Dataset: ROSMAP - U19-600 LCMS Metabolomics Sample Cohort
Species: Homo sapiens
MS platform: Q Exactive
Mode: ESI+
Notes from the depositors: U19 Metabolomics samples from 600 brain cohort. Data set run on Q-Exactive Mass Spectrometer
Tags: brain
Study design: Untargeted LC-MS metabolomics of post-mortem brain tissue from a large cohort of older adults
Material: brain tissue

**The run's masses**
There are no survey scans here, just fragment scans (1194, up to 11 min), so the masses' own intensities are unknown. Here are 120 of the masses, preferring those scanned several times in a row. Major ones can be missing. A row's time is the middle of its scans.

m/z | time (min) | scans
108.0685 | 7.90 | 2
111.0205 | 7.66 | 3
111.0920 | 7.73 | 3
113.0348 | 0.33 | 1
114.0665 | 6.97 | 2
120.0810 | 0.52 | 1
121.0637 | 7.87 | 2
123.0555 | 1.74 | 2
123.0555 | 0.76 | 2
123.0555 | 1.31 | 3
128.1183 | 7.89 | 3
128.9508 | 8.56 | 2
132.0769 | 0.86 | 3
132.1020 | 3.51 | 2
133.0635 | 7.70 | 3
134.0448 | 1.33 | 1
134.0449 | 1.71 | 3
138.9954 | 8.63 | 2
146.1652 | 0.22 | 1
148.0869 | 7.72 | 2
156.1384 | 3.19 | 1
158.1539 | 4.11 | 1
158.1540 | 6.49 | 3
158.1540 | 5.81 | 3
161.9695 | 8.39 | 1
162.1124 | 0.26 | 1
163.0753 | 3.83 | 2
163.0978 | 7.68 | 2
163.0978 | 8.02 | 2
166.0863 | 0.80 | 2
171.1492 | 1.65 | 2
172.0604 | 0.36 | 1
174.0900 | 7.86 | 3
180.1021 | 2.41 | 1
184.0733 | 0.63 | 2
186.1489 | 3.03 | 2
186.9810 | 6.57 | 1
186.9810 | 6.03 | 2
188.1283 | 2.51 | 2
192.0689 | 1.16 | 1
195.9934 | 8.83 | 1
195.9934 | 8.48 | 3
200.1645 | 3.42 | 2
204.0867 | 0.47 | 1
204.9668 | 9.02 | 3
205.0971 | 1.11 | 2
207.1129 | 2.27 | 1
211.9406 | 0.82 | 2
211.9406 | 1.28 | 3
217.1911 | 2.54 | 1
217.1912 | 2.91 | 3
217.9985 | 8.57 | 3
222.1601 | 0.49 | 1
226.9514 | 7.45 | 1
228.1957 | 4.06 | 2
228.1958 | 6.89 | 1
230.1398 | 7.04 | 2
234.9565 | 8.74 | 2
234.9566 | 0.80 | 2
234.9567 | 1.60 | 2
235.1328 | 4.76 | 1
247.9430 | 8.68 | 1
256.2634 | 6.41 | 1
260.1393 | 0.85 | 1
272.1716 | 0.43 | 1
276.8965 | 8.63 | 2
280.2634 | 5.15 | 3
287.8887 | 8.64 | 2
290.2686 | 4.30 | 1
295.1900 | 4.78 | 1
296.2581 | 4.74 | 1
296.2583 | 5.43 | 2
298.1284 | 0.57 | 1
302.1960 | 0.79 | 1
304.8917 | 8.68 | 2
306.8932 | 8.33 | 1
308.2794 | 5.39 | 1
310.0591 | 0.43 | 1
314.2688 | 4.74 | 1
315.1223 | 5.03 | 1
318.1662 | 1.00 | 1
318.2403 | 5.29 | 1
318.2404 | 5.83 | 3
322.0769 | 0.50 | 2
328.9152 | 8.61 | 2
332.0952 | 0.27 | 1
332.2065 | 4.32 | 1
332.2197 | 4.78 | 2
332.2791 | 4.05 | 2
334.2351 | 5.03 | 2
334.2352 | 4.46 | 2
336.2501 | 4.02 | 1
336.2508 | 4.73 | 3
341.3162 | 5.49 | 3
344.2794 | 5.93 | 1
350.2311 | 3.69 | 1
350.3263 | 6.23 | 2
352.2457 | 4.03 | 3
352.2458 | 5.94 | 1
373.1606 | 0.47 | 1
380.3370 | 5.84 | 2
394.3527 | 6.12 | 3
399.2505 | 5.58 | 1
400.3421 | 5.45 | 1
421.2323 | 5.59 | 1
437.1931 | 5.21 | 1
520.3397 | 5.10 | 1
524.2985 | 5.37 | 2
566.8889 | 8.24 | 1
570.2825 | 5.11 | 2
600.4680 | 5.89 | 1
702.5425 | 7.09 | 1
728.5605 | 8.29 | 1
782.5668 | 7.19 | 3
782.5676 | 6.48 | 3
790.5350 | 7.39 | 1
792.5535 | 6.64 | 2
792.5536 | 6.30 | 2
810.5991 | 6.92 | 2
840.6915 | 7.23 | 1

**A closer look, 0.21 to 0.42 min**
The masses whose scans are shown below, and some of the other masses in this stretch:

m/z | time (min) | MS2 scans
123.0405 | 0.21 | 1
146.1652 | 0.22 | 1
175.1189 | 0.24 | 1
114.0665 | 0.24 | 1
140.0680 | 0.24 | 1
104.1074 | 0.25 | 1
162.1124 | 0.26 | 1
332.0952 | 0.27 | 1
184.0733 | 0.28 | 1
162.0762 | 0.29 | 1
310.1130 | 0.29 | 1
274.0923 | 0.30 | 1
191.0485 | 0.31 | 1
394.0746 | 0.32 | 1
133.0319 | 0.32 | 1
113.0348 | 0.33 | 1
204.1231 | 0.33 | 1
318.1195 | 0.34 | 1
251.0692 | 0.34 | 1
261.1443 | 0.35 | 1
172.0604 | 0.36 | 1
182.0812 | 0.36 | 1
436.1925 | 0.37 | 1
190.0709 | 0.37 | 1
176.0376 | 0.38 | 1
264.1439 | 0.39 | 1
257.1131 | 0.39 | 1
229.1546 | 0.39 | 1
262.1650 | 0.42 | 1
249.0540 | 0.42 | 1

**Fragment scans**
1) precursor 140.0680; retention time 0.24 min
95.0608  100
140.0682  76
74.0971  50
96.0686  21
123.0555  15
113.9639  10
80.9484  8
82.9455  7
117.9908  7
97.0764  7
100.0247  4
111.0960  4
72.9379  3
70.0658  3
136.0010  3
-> Reads as inorganic or metal-containing ion. This scan alone may not settle the call.

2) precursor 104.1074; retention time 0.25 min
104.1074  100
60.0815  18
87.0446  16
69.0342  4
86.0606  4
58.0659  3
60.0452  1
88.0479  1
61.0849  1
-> C5H14NO, seen as [M]+; assigned to Choline, C[N+](C)(C)CCO.

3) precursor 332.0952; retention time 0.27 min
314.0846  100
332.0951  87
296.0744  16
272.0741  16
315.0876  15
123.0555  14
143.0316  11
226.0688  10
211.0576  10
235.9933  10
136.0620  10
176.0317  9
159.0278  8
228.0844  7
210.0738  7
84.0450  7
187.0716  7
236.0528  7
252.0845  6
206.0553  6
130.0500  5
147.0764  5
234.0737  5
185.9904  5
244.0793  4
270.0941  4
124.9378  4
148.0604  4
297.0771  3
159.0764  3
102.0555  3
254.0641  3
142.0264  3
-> [M+Na]+ of C11H19NO9. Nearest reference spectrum N-acetylneuraminate, CC(O)=NC1C(O)CC(O)(C(=O)O)OC1C(O)C(O)CO; the fit is partial, so an isomer is as likely.
Annotated peaks: 332.0951 = C11H19NNaO9+ (precursor) | 314.0846 = C11H17NNaO8+ | 272.0741 = C9H15NNaO7+ | 254.0641 = C9H13NNaO6+ | 252.0845 = C10H15NNaO5+ | 244.0793 = C8H15NNaO6+ | 228.0844 = C8H15NNaO5+ | 226.0688 = C8H13NNaO5+ | 211.0576 = C8H12NaO5+ | 210.0738 = C8H13NNaO4+ | 143.0316 = C4H8NaO4+

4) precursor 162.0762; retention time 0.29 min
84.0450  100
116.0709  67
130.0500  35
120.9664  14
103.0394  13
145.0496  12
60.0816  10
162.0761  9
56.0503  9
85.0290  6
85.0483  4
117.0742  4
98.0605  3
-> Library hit: Glutamic acid gamma methyl ester; C6H11NO4; [M+H]+; COC(=O)CCC(N)C(=O)O. No standard was run, so an isomer is possible.
Annotated peaks: 162.0761 = C6H12NO4+ (precursor) | 145.0496 = C6H9O4+ | 130.0500 = C5H8NO3+ | 116.0709 = C5H10NO2+ | 103.0394 = C4H7O3+ | 98.0605 = C5H8NO+ | 85.0290 = C4H5O2+ | 84.0450 = C4H6NO+ | 56.0503 = C3H6N+

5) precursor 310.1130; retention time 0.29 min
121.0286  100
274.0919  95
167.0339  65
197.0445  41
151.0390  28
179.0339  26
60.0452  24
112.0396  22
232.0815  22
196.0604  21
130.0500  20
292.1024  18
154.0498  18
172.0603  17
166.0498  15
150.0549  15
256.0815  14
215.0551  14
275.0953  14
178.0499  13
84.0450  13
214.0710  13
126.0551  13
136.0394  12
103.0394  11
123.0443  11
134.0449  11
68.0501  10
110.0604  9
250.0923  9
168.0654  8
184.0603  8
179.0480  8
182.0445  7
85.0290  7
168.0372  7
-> Appears at about the same time as scan 3, and the two masses fit one molecule, C11H19NO9, as [M+Na]+ there and [M+H]+ here. Level 2: N-acetylneuraminate | C11H19NO9 | [M+H]+ | CC(O)=NC1C(O)CC(O)(C(=O)O)OC1C(O)C(O)CO Ambiguous: Aceneuramic acid (CC(=O)NC(C(O)CC(=O)C(=O)O)C(O)C(O)C(O)CO) fits too.
Annotated peaks: 292.1024 = C11H18NO8+ | 274.0919 = C11H16NO7+ | 256.0815 = C11H14NO6+ | 250.0923 = C9H16NO7+ | 232.0815 = C9H14NO6+ | 215.0551 = C9H11O6+ | 214.0710 = C9H12NO5+ | 197.0445 = C9H9O5+ | 196.0604 = C9H10NO4+ | 184.0603 = C8H10NO4+ | 182.0445 = C8H8NO4+ | 179.0339 = C9H7O4+ | 178.0499 = C9H8NO3+ | 172.0603 = C7H10NO4+ | 168.0654 = C8H10NO3+ | 167.0339 = C8H7O4+ | 166.0498 = C8H8NO3+ | 154.0498 = C7H8NO3+ | 151.0390 = C8H7O3+ | 150.0549 = C8H8NO2+ | 136.0394 = C7H6NO2+ | 130.0500 = C5H8NO3+ | 126.0551 = C6H8NO2+ | 123.0443 = C7H7O2+ | 121.0286 = C7H5O2+ | 112.0396 = C5H6NO2+ | 110.0604 = C6H8NO+ | 103.0394 = C4H7O3+ | 85.0290 = C4H5O2+ | 84.0450 = C4H6NO+ | 68.0501 = C4H6N+ | 60.0452 = C2H6NO+

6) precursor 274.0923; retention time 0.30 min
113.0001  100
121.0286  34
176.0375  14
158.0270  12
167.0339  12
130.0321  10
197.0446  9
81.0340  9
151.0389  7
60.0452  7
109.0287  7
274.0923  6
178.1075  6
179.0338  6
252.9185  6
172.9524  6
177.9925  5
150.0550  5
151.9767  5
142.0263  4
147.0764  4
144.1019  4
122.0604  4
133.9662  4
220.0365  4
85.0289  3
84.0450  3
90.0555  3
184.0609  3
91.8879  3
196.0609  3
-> Appears at about the same time as scan 5, and together they fit one molecule, C11H19NO9, as [M+H]+ there and [M+H-2H2O]+ here. So this ion is probably C11H16NO7+.

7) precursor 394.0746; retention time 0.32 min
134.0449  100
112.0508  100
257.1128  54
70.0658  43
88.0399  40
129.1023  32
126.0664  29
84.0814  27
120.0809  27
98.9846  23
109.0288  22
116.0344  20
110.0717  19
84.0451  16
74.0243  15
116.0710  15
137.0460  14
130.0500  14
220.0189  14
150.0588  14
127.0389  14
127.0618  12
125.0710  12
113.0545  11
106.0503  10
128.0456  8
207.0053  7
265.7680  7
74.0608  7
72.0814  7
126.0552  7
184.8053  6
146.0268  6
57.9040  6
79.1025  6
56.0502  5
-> By mass alone: 137.0460 C5H5N4O+, 130.0500 C5H8NO3+, 129.1023 C6H13N2O+, 127.0389 C6H7O3+, 126.0664 C5H8N3O+, 126.0552 C6H8NO2+, 125.0710 C6H9N2O+, 120.0809 C8H10N+, 116.0710 C5H10NO2+, 116.0344 C4H6NO3+, 112.0508 C4H6N3O+, 110.0717 C5H8N3+, 109.0288 C6H5O2+, 106.0503 C3H8NO3+, 88.0399 C3H6NO2+, 84.0814 C5H10N+, 84.0451 C4H6NO+, 74.0243 C2H4NO2+, 72.0814 C4H10N+.

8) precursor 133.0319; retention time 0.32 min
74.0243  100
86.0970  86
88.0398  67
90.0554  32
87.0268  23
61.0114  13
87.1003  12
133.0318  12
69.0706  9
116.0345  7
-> Mass differences fit CH2O2 to 87.0268.

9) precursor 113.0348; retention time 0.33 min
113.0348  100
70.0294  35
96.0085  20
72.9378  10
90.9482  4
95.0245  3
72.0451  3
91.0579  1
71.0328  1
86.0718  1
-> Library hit: Uracil; C4H4N2O2; [M+H]+; [nH]1c(=O)cc[nH]c1=O.
Annotated peaks: 113.0348 = C4H5N2O2+ (precursor) | 96.0085 = C4H2NO2+ | 95.0245 = C4H3N2O+ | 70.0294 = C3H4NO+

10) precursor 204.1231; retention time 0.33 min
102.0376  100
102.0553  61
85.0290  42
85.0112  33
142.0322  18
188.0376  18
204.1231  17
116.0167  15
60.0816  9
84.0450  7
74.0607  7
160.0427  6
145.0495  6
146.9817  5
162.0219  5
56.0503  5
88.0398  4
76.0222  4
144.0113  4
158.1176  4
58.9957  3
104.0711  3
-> Composition C9H18NO4+; not identified further. This scan alone may not settle the call. Some main peaks are unassigned, so the spectrum may be mixed.

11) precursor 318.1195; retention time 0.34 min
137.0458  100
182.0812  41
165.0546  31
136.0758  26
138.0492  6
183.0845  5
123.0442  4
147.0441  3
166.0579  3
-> Candidate ion formulas, none certain: C14H16N5O4+, score 0.85. The first would be C14H15N5O4 as [M+H]+. If C14H16N5O4+: assigned product ions: 182.0812 C9H12NO3+, 165.0546 C9H9O3+, 137.0458 C5H5N4O+, 136.0758 C8H10NO+.

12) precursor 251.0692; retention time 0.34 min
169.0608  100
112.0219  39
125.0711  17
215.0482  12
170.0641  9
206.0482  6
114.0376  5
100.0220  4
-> C8H15N2O5S+; most likely C8H14N2O5S as [M+H]+. No structure assigned. This scan alone may not settle the call.
Annotated peaks: 215.0482 = C8H11N2O3S+ | 206.0482 = C7H12NO4S+ | 169.0608 = C7H9N2O3+ | 125.0711 = C6H9N2O+ | 114.0376 = C5H8NS+ | 112.0219 = C5H6NS+

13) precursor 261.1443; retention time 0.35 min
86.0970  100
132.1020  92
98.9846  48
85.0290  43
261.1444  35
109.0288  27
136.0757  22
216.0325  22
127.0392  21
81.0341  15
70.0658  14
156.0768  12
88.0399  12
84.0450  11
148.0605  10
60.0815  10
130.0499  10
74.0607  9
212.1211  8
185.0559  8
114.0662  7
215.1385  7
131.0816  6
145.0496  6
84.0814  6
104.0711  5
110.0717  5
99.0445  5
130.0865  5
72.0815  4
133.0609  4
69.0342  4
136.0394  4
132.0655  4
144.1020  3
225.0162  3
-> C11H21N2O5+; most likely C11H20N2O5 as [M+H]+. No structure assigned.
Annotated peaks: 261.1444 = C11H21N2O5+ (precursor) | 215.1385 = C10H19N2O3+ | 148.0605 = C5H10NO4+ | 145.0496 = C6H9O4+ | 136.0757 = C8H10NO+ | 133.0609 = C4H9N2O3+ | 132.1020 = C6H14NO2+ | 131.0816 = C5H11N2O2+ | 130.0865 = C6H12NO2+ | 130.0499 = C5H8NO3+ | 127.0392 = C6H7O3+ | 109.0288 = C6H5O2+ | 104.0711 = C4H10NO2+ | 99.0445 = C5H7O2+ | 88.0399 = C3H6NO2+ | 86.0970 = C5H12N+ | 85.0290 = C4H5O2+ | 84.0814 = C5H10N+ | 84.0450 = C4H6NO+ | 81.0341 = C5H5O+ | 74.0607 = C3H8NO+ | 72.0815 = C4H10N+ | 70.0658 = C4H8N+ | 60.0815 = C3H10N+
Chance of each structure for C11H20N2O5 [M+H]+: gamma-Glu-Ile, CCC(C)C(NC(=O)CCC(N)C(=O)O)C(=O)O, p=15% | gamma-Glutamylleucine, CC(C)CC(NC(=O)CCC(N)C(=O)O)C(=O)O, p=3% | other, p=82%

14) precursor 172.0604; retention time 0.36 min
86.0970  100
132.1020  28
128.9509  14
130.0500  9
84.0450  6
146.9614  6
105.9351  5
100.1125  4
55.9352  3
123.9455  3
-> Composition C7H10NO4+; not identified further. Another ion of the same compound would help confirm this. Some main peaks are unassigned, so the spectrum may be mixed.

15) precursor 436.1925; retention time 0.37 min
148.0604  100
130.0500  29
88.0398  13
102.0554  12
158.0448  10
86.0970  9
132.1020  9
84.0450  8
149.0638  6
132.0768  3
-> Candidate ion formulas, none certain: C17H30N3O10+, score 0.84. The first would be C17H29N3O10 as [M+H]+. If C17H30N3O10+: fragments: 158.0448 C6H8NO4+, 148.0604 C5H10NO4+, 132.1020 C6H14NO2+, 130.0500 C5H8NO3+, 102.0554 C4H8NO2+, 88.0398 C3H6NO2+, 86.0970 C5H12N+, 84.0450 C4H6NO+.

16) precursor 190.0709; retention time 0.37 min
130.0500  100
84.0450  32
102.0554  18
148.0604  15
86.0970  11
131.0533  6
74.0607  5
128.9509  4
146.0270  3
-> Neutral formula C7H11NO5 ([M+H]+); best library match N-acetyl-dl-glutamic acid, SMILES CC(=O)NC(CCC(=O)O)C(=O)O.
Annotated peaks: 148.0604 = C5H10NO4+ | 130.0500 = C5H8NO3+ (piece *CC(NC(C)=O)C(=O)O) | 102.0554 = C4H8NO2+ | 84.0450 = C4H6NO+

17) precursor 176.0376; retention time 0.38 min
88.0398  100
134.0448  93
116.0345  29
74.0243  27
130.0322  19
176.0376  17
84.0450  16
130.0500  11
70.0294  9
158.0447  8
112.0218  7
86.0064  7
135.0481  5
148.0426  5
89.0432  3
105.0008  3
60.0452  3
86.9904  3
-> Ion formula probably C6H10NO3S+. Likely class: Carboxylic acids and derivatives.
Annotated peaks: 176.0376 = C6H10NO3S+ (precursor) | 148.0426 = C5H10NO2S+ | 130.0500 = C5H8NO3+ | 130.0322 = C5H8NOS+ | 116.0345 = C4H6NO3+ | 112.0218 = C5H6NS+ | 88.0398 = C3H6NO2+ | 86.0064 = C3H4NS+ | 84.0450 = C4H6NO+ | 74.0243 = C2H4NO2+ | 70.0294 = C3H4NO+

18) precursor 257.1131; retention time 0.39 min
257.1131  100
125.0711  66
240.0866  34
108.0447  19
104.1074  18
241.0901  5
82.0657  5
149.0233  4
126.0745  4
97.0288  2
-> [M+H]+ of C11H16N2O5; best candidate, uncertain: 1-(beta-Ribofuranosyl)-1,4-dihydronicotinamide, NC(=O)C1=CN(C2OC(CO)C(O)C2O)C=CC1.
Annotated peaks: 257.1131 = C11H17N2O5+ (precursor) | 240.0866 = C11H14NO5+ | 149.0233 = C8H5O3+ | 125.0711 = C6H9N2O+ | 108.0447 = C6H6NO+ | 104.1074 = C5H14NO+ | 82.0657 = C5H8N+
Chance of each structure for C11H16N2O5 [M+H]+: 1-(beta-Ribofuranosyl)-1,4-dihydronicotinamide, NC(=O)C1=CN(C2OC(CO)C(O)C2O)C=CC1, p=53% | O=C(NC1OC(CO)C(O)C1O)C1=CN=CCC1, p=4% | other, p=43%

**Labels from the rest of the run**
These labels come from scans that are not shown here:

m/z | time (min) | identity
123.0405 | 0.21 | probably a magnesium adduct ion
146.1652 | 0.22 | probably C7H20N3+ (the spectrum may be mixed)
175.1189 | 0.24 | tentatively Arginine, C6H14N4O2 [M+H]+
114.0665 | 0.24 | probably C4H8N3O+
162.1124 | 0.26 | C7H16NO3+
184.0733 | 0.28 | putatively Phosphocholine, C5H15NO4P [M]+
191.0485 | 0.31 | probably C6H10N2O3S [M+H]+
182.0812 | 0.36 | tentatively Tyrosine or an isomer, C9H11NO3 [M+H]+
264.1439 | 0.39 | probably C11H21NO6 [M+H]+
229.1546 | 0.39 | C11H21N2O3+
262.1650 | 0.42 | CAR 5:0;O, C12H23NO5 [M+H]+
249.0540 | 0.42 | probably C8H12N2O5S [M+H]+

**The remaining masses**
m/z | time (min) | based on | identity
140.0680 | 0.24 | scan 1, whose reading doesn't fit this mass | unknown
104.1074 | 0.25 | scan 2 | likely Choline, C5H14NO [M]+
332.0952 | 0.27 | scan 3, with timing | probably [M+Na]+ of the molecule that gives 310.1130 (putatively N-acetylneuraminate or an isomer)
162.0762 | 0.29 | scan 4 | putatively Glutamic acid gamma methyl ester, C6H11NO4 [M+H]+
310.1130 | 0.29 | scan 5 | putatively N-acetylneuraminate or an isomer, C11H19NO9 [M+H]+
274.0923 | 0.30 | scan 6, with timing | probably [M+H-2H2O]+ of the molecule that gives 310.1130 (putatively N-acetylneuraminate or an isomer)
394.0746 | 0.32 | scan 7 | unknown
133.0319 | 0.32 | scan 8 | unknown
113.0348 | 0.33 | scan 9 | putatively Uracil, C4H4N2O2 [M+H]+
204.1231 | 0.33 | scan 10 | probably C9H18NO4+ (the spectrum may be mixed)
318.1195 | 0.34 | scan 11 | unknown
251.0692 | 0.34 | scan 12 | probably C8H14N2O5S [M+H]+
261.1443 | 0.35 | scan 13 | probably C11H20N2O5 [M+H]+
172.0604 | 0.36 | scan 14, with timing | probably [M+H-H2O]+ of the molecule that gives 190.0709 (putatively N-acetyl-dl-glutamic acid)
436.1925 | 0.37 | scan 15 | unknown
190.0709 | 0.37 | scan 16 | putatively N-acetyl-dl-glutamic acid, C7H11NO5 [M+H]+
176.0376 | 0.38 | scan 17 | tentatively C6H10NO3S+
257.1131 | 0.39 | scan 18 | tentatively 1-(beta-Ribofuranosyl)-1,4-dihydronicotinamide, C11H16N2O5 [M+H]+

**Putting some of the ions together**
- At 0.29 min, 3 masses probably come from one molecule, putatively N-acetylneuraminate or an isomer (C11H19NO9): 310.1130 [M+H]+, 332.0952 [M+Na]+ and 274.0923 [M+H-2H2O]+.
- At 0.37 min, 2 masses probably come from one molecule, putatively N-acetyl-dl-glutamic acid (C7H11NO5): 190.0709 [M+H]+ and 172.0604 [M+H-H2O]+.